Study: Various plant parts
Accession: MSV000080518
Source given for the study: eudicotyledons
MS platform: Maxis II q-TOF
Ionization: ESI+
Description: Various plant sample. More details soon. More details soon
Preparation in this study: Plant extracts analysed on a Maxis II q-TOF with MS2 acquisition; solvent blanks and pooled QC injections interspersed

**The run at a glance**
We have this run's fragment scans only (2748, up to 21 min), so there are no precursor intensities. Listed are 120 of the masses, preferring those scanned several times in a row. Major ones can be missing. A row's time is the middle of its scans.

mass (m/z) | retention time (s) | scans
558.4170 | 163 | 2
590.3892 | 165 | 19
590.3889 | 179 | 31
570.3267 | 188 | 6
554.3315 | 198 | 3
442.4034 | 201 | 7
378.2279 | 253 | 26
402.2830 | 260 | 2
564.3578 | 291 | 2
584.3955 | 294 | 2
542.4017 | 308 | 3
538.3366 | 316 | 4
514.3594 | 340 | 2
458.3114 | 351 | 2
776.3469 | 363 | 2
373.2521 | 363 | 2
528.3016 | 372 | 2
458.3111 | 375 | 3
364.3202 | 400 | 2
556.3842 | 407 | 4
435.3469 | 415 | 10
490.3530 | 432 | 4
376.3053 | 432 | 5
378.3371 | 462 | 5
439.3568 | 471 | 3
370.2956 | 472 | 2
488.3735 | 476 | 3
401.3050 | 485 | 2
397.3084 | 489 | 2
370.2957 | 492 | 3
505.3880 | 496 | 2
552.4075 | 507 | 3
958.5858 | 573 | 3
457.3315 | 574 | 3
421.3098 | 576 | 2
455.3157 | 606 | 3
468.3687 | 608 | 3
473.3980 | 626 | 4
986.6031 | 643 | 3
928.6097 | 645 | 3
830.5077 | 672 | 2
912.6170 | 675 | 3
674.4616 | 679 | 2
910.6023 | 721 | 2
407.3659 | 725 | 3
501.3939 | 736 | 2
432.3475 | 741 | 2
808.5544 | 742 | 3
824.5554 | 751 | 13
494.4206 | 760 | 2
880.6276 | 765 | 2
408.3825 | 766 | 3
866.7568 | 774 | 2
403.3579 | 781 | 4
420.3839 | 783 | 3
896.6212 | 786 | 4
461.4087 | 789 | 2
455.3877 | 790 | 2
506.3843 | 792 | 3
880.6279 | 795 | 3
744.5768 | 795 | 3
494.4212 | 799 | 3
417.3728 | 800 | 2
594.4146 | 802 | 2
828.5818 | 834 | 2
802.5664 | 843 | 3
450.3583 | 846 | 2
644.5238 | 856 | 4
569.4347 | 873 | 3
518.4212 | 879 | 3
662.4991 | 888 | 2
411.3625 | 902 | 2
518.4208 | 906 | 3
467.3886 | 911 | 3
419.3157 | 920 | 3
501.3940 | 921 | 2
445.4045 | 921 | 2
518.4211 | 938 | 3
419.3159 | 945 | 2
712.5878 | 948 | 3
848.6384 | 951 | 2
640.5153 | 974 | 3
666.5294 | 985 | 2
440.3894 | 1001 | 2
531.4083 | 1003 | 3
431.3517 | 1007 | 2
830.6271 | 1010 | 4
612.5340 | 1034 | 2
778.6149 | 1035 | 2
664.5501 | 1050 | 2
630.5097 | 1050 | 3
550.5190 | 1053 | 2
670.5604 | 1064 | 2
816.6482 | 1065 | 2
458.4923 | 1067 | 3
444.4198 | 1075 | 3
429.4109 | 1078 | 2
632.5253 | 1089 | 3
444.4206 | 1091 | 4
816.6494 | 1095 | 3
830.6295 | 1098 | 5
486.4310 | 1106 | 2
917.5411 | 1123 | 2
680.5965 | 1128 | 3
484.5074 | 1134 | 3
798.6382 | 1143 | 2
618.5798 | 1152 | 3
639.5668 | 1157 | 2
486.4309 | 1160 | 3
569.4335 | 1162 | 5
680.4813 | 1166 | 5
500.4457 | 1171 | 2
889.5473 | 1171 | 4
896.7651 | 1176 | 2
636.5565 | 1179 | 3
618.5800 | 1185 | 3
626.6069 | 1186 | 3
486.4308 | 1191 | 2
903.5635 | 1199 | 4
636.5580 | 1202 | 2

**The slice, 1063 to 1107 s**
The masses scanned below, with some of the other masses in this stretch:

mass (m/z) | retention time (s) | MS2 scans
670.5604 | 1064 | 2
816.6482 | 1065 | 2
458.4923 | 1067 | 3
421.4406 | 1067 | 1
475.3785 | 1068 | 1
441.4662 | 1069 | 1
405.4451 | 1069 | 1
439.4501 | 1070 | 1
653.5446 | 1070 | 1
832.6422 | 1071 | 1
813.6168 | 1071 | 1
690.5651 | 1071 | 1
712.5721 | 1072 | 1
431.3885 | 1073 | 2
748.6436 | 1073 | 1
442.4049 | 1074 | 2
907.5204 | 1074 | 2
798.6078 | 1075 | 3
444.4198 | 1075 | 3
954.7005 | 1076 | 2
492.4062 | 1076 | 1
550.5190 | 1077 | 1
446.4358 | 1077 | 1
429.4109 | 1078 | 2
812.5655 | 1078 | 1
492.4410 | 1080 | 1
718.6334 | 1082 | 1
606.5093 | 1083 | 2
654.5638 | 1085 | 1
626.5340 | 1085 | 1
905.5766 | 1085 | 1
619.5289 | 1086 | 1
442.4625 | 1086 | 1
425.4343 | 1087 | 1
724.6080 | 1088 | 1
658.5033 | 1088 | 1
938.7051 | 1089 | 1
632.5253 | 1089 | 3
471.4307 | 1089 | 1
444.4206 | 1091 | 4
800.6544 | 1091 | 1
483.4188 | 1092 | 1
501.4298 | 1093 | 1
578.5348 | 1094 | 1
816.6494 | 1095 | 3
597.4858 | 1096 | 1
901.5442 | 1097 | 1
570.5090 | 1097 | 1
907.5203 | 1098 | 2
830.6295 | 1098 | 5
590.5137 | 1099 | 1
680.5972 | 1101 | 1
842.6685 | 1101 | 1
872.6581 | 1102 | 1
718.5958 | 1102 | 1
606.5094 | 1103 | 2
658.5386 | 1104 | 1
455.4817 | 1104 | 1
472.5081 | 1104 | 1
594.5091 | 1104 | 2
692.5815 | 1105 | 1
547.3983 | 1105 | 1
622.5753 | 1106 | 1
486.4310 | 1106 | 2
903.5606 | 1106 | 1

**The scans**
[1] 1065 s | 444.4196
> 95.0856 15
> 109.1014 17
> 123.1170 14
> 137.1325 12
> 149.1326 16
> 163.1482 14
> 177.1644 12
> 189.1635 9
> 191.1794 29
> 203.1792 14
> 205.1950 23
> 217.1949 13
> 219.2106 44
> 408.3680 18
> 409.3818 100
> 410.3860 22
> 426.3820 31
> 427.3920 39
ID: C30H54NO+; most likely C30H50O as [M+NH4]+. No structure assigned.
Ranked candidates for C30H50O [M+NH4]+:
  beta-amyrin, CC1(C)CCC2(C)CCC3(C)C(=CCC4C5(C)CCC(O)C(C)(C)C5CCC43C)C2C1 (0.22)
  CC(C)C1=C2CCC3(C)C(CCC4C5(C)CCC(O)C(C)(C)C5CCC43C)C2(C)CC1 (0.04)
  other (0.74)
Peak formulas, by exact mass:
  95.0856 = C7H11+
  109.1014 = C8H13+
  137.1325 = C10H17+
  177.1644 = C13H21+
  189.1635 = C14H21+
  191.1794 = C14H23+
  205.1950 = C15H25+
  217.1949 = C16H25+
  219.2106 = C16H27+
  409.3818 = C30H49+ (H2O + NH3 lost)
  427.3920 = C30H51O+ (NH3 lost)

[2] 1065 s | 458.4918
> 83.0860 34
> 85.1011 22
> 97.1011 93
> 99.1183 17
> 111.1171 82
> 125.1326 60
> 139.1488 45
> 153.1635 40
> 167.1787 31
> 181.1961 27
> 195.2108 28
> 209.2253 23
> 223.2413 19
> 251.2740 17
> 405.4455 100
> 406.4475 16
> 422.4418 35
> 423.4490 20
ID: Tentative composition C29H64NO2+.
Peak formulas, by exact mass:
  83.0860 = C6H11+
  85.1011 = C6H13+
  97.1011 = C7H13+
  111.1171 = C8H15+
  125.1326 = C9H17+
  139.1488 = C10H19+
  153.1635 = C11H21+
  167.1787 = C12H23+
  195.2108 = C14H27+
  223.2413 = C16H31+
  251.2740 = C18H35+
  405.4455 = C29H57+ (2 H2O + NH3 lost)

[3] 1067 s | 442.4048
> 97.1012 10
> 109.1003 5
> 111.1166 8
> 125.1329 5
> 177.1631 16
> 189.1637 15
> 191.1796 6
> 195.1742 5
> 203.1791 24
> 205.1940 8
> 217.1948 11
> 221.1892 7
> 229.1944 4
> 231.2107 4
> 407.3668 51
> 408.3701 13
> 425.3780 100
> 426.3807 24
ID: C30H52NO+; most likely C30H48O as [M+NH4]+. No structure assigned. A better scan would help confirm this.
Peak formulas, by exact mass:
  97.1012 = C7H13+
  109.1003 = C8H13+
  111.1166 = C8H15+
  125.1329 = C9H17+
  177.1631 = C13H21+
  189.1637 = C14H21+
  191.1796 = C14H23+
  195.1742 = C13H23O+
  217.1948 = C16H25+
  221.1892 = C15H25O+
  229.1944 = C17H25+
  231.2107 = C17H27+
  407.3668 = C30H47+ (H2O + NH3 lost)
  425.3780 = C30H49O+ (NH3 lost)

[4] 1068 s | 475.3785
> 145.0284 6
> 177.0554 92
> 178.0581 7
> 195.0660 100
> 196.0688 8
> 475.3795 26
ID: [M+H]+ of C30H50O4; a weak lead is icosyl (E)-3-(4-hydroxy-3-methoxyphenyl)prop-2-enoate, CCCCCCCCCCCCCCCCCCCCOC(=O)C=Cc1ccc(O)c(OC)c1 or something close to it. Class: Cinnamic acids and derivatives.
Peak formulas, by exact mass:
  145.0284 = C9H5O2+
  177.0554 = C10H9O3+
  195.0660 = C10H11O4+
  475.3795 = C30H51O4+ (precursor)

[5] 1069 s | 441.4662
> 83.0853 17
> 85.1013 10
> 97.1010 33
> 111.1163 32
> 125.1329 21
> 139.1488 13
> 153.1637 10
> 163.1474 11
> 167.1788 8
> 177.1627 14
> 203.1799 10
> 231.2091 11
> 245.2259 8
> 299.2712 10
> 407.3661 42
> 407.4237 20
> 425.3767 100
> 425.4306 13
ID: Fragments with one fitting formula: 167.1788 C12H23+, 153.1637 C11H21+, 139.1488 C10H19+, 125.1329 C9H17+, 111.1163 C8H15+, 97.1010 C7H13+, 85.1013 C6H13+, 83.0853 C6H11+.

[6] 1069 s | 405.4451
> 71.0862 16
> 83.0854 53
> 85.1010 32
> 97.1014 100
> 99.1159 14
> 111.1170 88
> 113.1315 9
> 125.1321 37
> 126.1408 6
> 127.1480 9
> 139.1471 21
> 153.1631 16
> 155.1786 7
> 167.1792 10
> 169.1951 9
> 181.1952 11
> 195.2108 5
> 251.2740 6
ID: Tentative composition C29H57+.
Peak formulas, by exact mass:
  71.0862 = C5H11+
  83.0854 = C6H11+
  85.1010 = C6H13+
  97.1014 = C7H13+
  99.1159 = C7H15+
  111.1170 = C8H15+
  113.1315 = C8H17+
  125.1321 = C9H17+
  127.1480 = C9H19+
  153.1631 = C11H21+
  155.1786 = C11H23+
  167.1792 = C12H23+
  169.1951 = C12H25+
  181.1952 = C13H25+
  195.2108 = C14H27+
  251.2740 = C18H35+ (C11H22 lost)

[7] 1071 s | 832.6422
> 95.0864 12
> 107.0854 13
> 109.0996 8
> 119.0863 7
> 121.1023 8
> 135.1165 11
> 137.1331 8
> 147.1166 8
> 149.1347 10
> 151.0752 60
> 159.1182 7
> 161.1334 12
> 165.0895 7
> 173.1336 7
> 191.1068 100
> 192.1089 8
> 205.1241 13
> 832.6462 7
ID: Fragments with one fitting formula: 137.1331 C10H17+, 107.0854 C8H11+.

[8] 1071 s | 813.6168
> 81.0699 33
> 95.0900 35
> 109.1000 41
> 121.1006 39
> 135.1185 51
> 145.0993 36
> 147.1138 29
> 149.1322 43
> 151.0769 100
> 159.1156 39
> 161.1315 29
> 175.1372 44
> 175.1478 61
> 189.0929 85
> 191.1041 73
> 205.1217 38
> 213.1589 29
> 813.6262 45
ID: Fragments with one fitting formula: 81.0699 C6H9+.

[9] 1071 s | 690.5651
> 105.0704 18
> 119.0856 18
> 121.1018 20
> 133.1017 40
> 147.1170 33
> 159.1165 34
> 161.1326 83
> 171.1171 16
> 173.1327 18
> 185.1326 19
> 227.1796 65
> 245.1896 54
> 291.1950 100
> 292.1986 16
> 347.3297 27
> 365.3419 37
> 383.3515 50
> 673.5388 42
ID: Tentative composition C42H76NO6+.
Peak formulas, by exact mass:
  105.0704 = C8H9+
  119.0856 = C9H11+
  171.1171 = C13H15+
  173.1327 = C13H17+
  185.1326 = C14H17+
  227.1796 = C17H23+
  245.1896 = C17H25O+
  291.1950 = C18H27O3+
  347.3297 = C24H43O+
  365.3419 = C24H45O2+
  383.3515 = C24H47O3+
  673.5388 = C42H73O6+ (NH3 lost)

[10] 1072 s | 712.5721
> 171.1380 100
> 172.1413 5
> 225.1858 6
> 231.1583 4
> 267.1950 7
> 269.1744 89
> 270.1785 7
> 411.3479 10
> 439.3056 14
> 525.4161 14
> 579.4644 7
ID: C41H78NO8+; most likely C41H74O8 as [M+NH4]+. No structure assigned.
Peak formulas, by exact mass:
  171.1380 = C10H19O2+
  225.1858 = C14H25O2+
  231.1583 = C12H23O4+
  267.1950 = C16H27O3+
  269.1744 = C15H25O4+
  411.3479 = C25H47O4+
  439.3056 = C25H43O6+
  525.4161 = C31H57O6+ (C10H21NO2 lost)

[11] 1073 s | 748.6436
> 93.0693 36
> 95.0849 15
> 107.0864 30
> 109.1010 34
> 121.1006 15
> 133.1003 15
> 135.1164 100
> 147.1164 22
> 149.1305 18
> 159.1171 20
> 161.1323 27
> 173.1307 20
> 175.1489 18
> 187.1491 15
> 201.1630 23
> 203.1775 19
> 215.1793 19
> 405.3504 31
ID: C46H86NO6+; most likely C46H82O6 as [M+NH4]+. No structure assigned.
Peak formulas, by exact mass:
  93.0693 = C7H9+
  95.0849 = C7H11+
  107.0864 = C8H11+
  109.1010 = C8H13+
  201.1630 = C15H21+
  215.1793 = C16H23+
  405.3504 = C30H45+

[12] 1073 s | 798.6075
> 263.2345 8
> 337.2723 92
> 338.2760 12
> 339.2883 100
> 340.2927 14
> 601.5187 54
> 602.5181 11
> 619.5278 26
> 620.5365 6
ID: monogalactosyldiacylglycerol; MGDG 18:1_18:2; C45H80O10; [M+NH4]+.
Peak formulas, by exact mass:
  337.2723 = C21H37O3+
  339.2883 = C21H39O3+
  601.5187 = C39H69O4+ (C6H15NO6 lost)
  619.5278 = C39H71O5+ (C6H13NO5 lost)

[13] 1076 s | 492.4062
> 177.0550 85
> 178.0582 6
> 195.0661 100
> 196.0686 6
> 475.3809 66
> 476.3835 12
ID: [M+NH4]+ of C30H50O4; a weak lead is icosyl (E)-3-(4-hydroxy-3-methoxyphenyl)prop-2-enoate, CCCCCCCCCCCCCCCCCCCCOC(=O)C=Cc1ccc(O)c(OC)c1 or something close to it. Class: Cinnamic acids and derivatives.
Peak formulas, by exact mass:
  177.0550 = C10H9O3+
  195.0661 = C10H11O4+

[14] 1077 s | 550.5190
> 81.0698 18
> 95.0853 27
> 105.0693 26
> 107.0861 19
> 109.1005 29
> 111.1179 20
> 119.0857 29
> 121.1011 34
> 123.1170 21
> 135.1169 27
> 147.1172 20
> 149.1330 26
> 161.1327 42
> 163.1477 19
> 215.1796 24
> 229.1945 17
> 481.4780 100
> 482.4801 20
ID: Tentative formulas, best first: C35H68NO3+, score 0.87. Top candidate: [M+H]+ of C35H67NO3. Assuming C35H68NO3+: assigned ions: 229.1945 C17H25+, 215.1796 C16H23+, 119.0857 C9H11+, 109.1005 C8H13+, 107.0861 C8H11+, 105.0693 C8H9+, 95.0853 C7H11+, 81.0698 C6H9+.

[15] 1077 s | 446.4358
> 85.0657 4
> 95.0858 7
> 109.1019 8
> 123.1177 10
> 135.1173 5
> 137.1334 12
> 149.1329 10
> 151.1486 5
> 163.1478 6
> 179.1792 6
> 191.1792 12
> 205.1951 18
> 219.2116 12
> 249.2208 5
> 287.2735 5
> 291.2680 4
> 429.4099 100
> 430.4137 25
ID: C30H56NO+; most likely C30H52O as [M+NH4]+. No structure assigned.
Peak formulas, by exact mass:
  85.0657 = C5H9O+
  95.0858 = C7H11+
  109.1019 = C8H13+
  137.1334 = C10H17+
  151.1486 = C11H19+
  179.1792 = C13H23+
  191.1792 = C14H23+
  205.1951 = C15H25+
  219.2116 = C16H27+
  249.2208 = C17H29O+ (C13H27N lost)
  287.2735 = C21H35+ (C9H21NO lost)
  291.2680 = C20H35O+ (C10H21N lost)
  429.4099 = C30H53O+ (NH3 lost)

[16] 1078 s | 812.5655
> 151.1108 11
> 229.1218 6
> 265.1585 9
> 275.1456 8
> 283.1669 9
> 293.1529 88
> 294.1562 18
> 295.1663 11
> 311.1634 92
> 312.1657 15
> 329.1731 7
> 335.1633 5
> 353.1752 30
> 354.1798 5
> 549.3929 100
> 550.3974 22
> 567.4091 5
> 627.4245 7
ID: Tentative composition C48H78NO9+.
Peak formulas, by exact mass:
  151.1108 = C10H15O+
  229.1218 = C15H17O2+
  265.1585 = C19H21O+
  293.1529 = C20H21O2+
  311.1634 = C20H23O3+
  335.1633 = C22H23O3+
  353.1752 = C22H25O4+
  549.3929 = C36H53O4+
  627.4245 = C38H59O7+ (C10H19NO2 lost)

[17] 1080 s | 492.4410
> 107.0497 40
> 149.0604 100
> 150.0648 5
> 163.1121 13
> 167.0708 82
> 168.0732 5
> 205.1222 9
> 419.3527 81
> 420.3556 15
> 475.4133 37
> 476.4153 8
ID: [M+NH4]+ of C31H54O3; a weak lead is octadecyl 3-(3-tert-butyl-4-hydroxyphenyl)propanoate, CCCCCCCCCCCCCCCCCCOC(=O)CCc1ccc(O)c(C(C)(C)C)c1 or something close to it. Class: Fatty Acyls.
Peak formulas, by exact mass:
  107.0497 = C7H7O+
  149.0604 = C9H9O2+
  163.1121 = C11H15O+
  167.0708 = C9H11O3+
  205.1222 = C13H17O2+
  419.3527 = C27H47O3+ (C4H11N lost)
  475.4133 = C31H55O3+ (NH3 lost)

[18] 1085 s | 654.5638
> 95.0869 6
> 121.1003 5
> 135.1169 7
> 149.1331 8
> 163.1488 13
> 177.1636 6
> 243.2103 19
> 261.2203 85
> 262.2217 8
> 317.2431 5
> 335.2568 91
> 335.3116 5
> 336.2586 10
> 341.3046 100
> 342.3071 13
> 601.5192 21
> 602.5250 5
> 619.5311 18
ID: The ion is C39H76NO6+. Class: Glycerolipids.
Peak formulas, by exact mass:
  177.1636 = C13H21+
  243.2103 = C18H27+
  261.2203 = C18H29O+
  335.2568 = C21H35O3+
  341.3046 = C21H41O3+
  601.5192 = C39H69O4+ (2 H2O + NH3 lost)
  619.5311 = C39H71O5+ (H2O + NH3 lost)

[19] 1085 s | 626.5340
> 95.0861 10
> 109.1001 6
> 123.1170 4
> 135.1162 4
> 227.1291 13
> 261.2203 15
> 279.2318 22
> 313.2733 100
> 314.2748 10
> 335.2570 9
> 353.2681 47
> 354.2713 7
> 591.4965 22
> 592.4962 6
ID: Tentative composition C37H72NO6+.
Peak formulas, by exact mass:
  95.0861 = C7H11+
  261.2203 = C18H29O+
  279.2318 = C18H31O2+
  313.2733 = C19H37O3+
  335.2570 = C21H35O3+
  353.2681 = C21H37O4+
  591.4965 = C37H67O5+ (H2O + NH3 lost)

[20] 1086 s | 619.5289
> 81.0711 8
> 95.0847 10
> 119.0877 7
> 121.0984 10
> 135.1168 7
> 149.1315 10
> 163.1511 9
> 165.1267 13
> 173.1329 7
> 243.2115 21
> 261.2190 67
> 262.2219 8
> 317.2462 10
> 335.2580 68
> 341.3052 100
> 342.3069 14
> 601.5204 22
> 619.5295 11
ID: C39H71O5+; most likely C39H70O5 as [M+H]+. No structure assigned. Class: Glycerolipids.
Peak formulas, by exact mass:
  95.0847 = C7H11+
  165.1267 = C11H17O+
  173.1329 = C13H17+
  243.2115 = C18H27+
  317.2462 = C21H33O2+
  335.2580 = C21H35O3+
  341.3052 = C21H41O3+
  601.5204 = C39H69O4+ (H2O lost)
  619.5295 = C39H71O5+ (precursor)

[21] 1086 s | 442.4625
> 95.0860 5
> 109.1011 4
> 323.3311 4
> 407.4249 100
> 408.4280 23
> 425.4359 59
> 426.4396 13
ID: C28H60NO2+; most likely C28H56O2 as [M+NH4]+. No structure assigned. Class: Fatty Acyls.
Peak formulas, by exact mass:
  95.0860 = C7H11+
  109.1011 = C8H13+
  407.4249 = C28H55O+ (H2O + NH3 lost)
  425.4359 = C28H57O2+ (NH3 lost)

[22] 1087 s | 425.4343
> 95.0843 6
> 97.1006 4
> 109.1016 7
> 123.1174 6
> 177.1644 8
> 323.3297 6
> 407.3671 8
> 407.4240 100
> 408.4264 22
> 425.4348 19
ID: Elutes with scan 21, and together they fit one molecule, C28H56O2, as [M+NH4]+ there and [M+H]+ here. So this ion is probably C28H57O2+.
Peak formulas, by exact mass:
  97.1006 = C7H13+
  109.1016 = C8H13+
  177.1644 = C13H21+
  323.3297 = C22H43O+ (C6H14O lost)
  407.4240 = C28H55O+ (H2O lost)
  425.4348 = C28H57O2+ (precursor)

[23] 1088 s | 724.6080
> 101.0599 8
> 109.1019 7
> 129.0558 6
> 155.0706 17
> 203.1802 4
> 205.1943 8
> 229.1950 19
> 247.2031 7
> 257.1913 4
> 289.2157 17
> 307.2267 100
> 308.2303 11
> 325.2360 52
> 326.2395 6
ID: Fragments with one fitting formula: 155.0706 C8H11O3+, 101.0599 C5H9O2+.

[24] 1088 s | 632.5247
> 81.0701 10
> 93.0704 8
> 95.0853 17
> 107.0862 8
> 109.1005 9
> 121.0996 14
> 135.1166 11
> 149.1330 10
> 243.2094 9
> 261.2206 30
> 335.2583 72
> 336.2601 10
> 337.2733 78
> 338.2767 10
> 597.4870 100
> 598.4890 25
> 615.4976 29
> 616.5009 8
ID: The fragments point to diacylglycerol: DG 18:2_18:3, C39H66O5, [M+NH4]+.
Peak formulas, by exact mass:
  81.0701 = C6H9+
  93.0704 = C7H9+
  95.0853 = C7H11+
  107.0862 = C8H11+
  109.1005 = C8H13+
  261.2206 = C18H29O+
  335.2583 = C21H35O3+
  337.2733 = C21H37O3+
  597.4870 = C39H65O4+ (H2O + NH3 lost)
  615.4976 = C39H67O5+ (NH3 lost)

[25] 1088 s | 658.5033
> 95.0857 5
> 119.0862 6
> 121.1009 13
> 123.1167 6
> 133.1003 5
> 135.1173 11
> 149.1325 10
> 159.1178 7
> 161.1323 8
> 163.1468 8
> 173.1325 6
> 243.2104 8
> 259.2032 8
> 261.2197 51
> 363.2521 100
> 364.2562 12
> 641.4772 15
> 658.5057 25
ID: C40H68NO6+; most likely C40H64O6 as [M+NH4]+. No structure assigned. Class: Glycerolipids.
Peak formulas, by exact mass:
  95.0857 = C7H11+
  119.0862 = C9H11+
  173.1325 = C13H17+
  243.2104 = C18H27+
  363.2521 = C22H35O4+
  641.4772 = C40H65O6+ (NH3 lost)
  658.5057 = C40H68NO6+ (precursor)

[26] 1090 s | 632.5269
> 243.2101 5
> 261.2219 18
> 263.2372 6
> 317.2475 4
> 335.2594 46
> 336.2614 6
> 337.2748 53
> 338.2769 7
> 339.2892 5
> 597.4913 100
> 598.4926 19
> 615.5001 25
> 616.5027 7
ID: Fragments are those of a diacylglycerol. Mass fits DG 18:2_18:3, C39H66O5, as [M+NH4]+.
Peak formulas, by exact mass:
  243.2101 = C18H27+
  261.2219 = C18H29O+
  263.2372 = C18H31O+
  317.2475 = C21H33O2+
  335.2594 = C21H35O3+
  337.2748 = C21H37O3+
  339.2892 = C21H39O3+
  615.5001 = C39H67O5+ (NH3 lost)

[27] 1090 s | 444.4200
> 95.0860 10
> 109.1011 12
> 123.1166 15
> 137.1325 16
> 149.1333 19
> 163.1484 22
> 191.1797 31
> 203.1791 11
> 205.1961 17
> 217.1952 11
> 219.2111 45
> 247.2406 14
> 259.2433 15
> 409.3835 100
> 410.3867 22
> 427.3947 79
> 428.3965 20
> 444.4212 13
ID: C30H54NO+; most likely C30H50O as [M+NH4]+. No structure assigned.
Ranked candidates for C30H50O [M+NH4]+:
  beta-amyrin, CC1(C)CCC2(C)CCC3(C)C(=CCC4C5(C)CCC(O)C(C)(C)C5CCC43C)C2C1 (0.22)
  CC(C)C1=C2CCC3(C)C(CCC4C5(C)CCC(O)C(C)(C)C5CCC43C)C2(C)CC1 (0.04)
  other (0.74)
Peak formulas, by exact mass:
  95.0860 = C7H11+
  109.1011 = C8H13+
  137.1325 = C10H17+
  191.1797 = C14H23+
  217.1952 = C16H25+
  219.2111 = C16H27+
  409.3835 = C30H49+ (H2O + NH3 lost)
  427.3947 = C30H51O+ (NH3 lost)
  444.4212 = C30H54NO+ (precursor)

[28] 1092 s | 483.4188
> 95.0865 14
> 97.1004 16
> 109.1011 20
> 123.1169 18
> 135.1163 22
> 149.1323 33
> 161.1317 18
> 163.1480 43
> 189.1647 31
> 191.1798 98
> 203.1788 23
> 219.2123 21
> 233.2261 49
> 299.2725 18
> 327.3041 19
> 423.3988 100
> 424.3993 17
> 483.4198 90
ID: The ion is C33H55O2+. Class: Prenol lipids.
Peak formulas, by exact mass:
  97.1004 = C7H13+
  109.1011 = C8H13+
  189.1647 = C14H21+
  191.1798 = C14H23+
  233.2261 = C17H29+
  299.2725 = C22H35+ (C11H20O2 lost)
  327.3041 = C24H39+ (C9H16O2 lost)
  423.3988 = C31H51+ (C2H4O2 lost)
  483.4198 = C33H55O2+ (precursor)

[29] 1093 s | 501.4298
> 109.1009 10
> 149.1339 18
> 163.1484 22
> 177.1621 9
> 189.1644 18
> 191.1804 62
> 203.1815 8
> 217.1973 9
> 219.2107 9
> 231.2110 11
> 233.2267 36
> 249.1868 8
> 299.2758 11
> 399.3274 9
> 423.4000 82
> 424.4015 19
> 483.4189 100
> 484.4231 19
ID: C33H57O3+; most likely C33H56O3 as [M+H]+. No structure assigned. Class: Prenol lipids.
Peak formulas, by exact mass:
  109.1009 = C8H13+
  189.1644 = C14H21+
  191.1804 = C14H23+
  219.2107 = C16H27+
  231.2110 = C17H27+
  233.2267 = C17H29+
  399.3274 = C27H43O2+ (C6H14O lost)
  423.4000 = C31H51+ (C2H6O3 lost)
  483.4189 = C33H55O2+ (H2O lost)

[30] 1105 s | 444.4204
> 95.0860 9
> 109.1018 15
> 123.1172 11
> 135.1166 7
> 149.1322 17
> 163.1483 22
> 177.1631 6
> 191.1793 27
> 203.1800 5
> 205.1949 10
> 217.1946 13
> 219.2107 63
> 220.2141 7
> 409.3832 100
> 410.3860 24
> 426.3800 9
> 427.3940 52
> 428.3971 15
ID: C30H54NO+; most likely C30H50O as [M+NH4]+. No structure assigned.
Ranked candidates for C30H50O [M+NH4]+:
  beta-amyrin, CC1(C)CCC2(C)CCC3(C)C(=CCC4C5(C)CCC(O)C(C)(C)C5CCC43C)C2C1 (0.22)
  CC(C)C1=C2CCC3(C)C(CCC4C5(C)CCC(O)C(C)(C)C5CCC43C)C2(C)CC1 (0.04)
  other (0.74)
Peak formulas, by exact mass:
  95.0860 = C7H11+
  109.1018 = C8H13+
  177.1631 = C13H21+
  191.1793 = C14H23+
  205.1949 = C15H25+
  217.1946 = C16H25+
  219.2107 = C16H27+
  409.3832 = C30H49+ (H2O + NH3 lost)
  427.3940 = C30H51O+ (NH3 lost)

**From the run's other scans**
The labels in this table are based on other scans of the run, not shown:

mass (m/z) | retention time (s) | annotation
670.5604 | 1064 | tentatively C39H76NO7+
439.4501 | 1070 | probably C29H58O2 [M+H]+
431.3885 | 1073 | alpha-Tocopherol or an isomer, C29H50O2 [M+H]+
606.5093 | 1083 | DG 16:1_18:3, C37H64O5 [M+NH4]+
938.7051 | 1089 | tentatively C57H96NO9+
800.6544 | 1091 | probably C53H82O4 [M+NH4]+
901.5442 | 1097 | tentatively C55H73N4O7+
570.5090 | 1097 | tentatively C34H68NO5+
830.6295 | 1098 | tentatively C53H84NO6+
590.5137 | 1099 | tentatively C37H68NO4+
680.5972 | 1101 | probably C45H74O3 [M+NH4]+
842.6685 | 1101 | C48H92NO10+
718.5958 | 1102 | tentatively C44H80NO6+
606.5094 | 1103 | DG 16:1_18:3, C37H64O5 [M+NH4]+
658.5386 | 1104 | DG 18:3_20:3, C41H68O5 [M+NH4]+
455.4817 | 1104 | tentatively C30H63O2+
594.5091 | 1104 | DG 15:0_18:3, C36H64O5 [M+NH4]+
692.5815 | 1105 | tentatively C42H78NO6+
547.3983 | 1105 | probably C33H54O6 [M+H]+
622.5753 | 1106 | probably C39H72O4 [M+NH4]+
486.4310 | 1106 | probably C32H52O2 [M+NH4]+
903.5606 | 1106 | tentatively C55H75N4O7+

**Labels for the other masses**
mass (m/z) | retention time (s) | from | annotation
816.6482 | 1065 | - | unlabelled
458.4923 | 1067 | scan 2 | tentatively C29H64NO2+
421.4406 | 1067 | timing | probably [M+H-H2O]+ of the molecule that gives 439.4501 (C29H58O2)
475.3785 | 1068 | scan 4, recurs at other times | tentatively icosyl (E)-3-(4-hydroxy-3-methoxyphenyl)prop-2-enoate or an isomer, C30H50O4 [M+H]+ (perhaps background, or a peak's tail)
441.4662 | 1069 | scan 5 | unlabelled
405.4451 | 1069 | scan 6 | tentatively C29H57+
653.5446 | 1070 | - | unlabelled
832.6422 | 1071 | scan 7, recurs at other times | unlabelled (perhaps background, or a peak's tail)
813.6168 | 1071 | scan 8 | unlabelled
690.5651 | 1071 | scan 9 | tentatively C42H76NO6+
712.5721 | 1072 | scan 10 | probably C41H74O8 [M+NH4]+
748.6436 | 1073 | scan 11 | probably C46H82O6 [M+NH4]+
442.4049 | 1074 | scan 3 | probably C30H48O [M+NH4]+
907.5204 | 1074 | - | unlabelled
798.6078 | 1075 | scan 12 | MGDG 18:1_18:2, C45H80O10 [M+NH4]+
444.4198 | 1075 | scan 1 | probably C30H50O [M+NH4]+
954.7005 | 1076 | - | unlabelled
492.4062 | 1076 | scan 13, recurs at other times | tentatively icosyl (E)-3-(4-hydroxy-3-methoxyphenyl)prop-2-enoate or an isomer, C30H50O4 [M+NH4]+ (perhaps background, or a peak's tail)
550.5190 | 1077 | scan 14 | unlabelled
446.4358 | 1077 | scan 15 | probably C30H52O [M+NH4]+
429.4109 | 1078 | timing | probably [M+H]+ of the molecule that gives 446.4358 (C30H52O)
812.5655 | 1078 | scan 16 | tentatively C48H78NO9+
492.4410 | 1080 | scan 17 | tentatively octadecyl 3-(3-tert-butyl-4-hydroxyphenyl)propanoate or an isomer, C31H54O3 [M+NH4]+, usually a lab contaminant
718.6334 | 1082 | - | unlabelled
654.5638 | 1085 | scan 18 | C39H76NO6+
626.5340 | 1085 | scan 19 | tentatively C37H72NO6+
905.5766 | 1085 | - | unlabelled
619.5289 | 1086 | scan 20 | probably C39H70O5 [M+H]+
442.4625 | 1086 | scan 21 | probably C28H56O2 [M+NH4]+
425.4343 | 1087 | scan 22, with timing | probably [M+H]+ of the molecule that gives 442.4625 (C28H56O2)
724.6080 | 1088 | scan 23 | unlabelled
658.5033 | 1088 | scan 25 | probably C40H64O6 [M+NH4]+
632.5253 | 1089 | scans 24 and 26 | DG 18:2_18:3, C39H66O5 [M+NH4]+
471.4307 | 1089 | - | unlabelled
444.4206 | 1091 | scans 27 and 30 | probably C30H50O [M+NH4]+
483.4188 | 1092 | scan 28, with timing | probably [M+H-H2O]+ of the molecule that gives 501.4298 (C33H56O3)
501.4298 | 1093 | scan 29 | probably C33H56O3 [M+H]+
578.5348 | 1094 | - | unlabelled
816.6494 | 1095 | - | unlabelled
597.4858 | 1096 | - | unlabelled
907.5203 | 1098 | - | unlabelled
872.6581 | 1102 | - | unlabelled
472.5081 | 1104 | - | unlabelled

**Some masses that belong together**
- At 1070 s, 2 masses probably come from one molecule, C29H58O2: 439.4501 [M+H]+ and 421.4406 [M+H-H2O]+.
- At 1077 s, 2 masses probably come from one molecule, C30H52O: 446.4358 [M+NH4]+ and 429.4109 [M+H]+.
- At 1086 s, 2 masses probably come from one molecule, C28H56O2: 442.4625 [M+NH4]+ and 425.4343 [M+H]+.
- At 1093 s, 2 masses probably come from one molecule, C33H56O3: 501.4298 [M+H]+ and 483.4188 [M+H-H2O]+.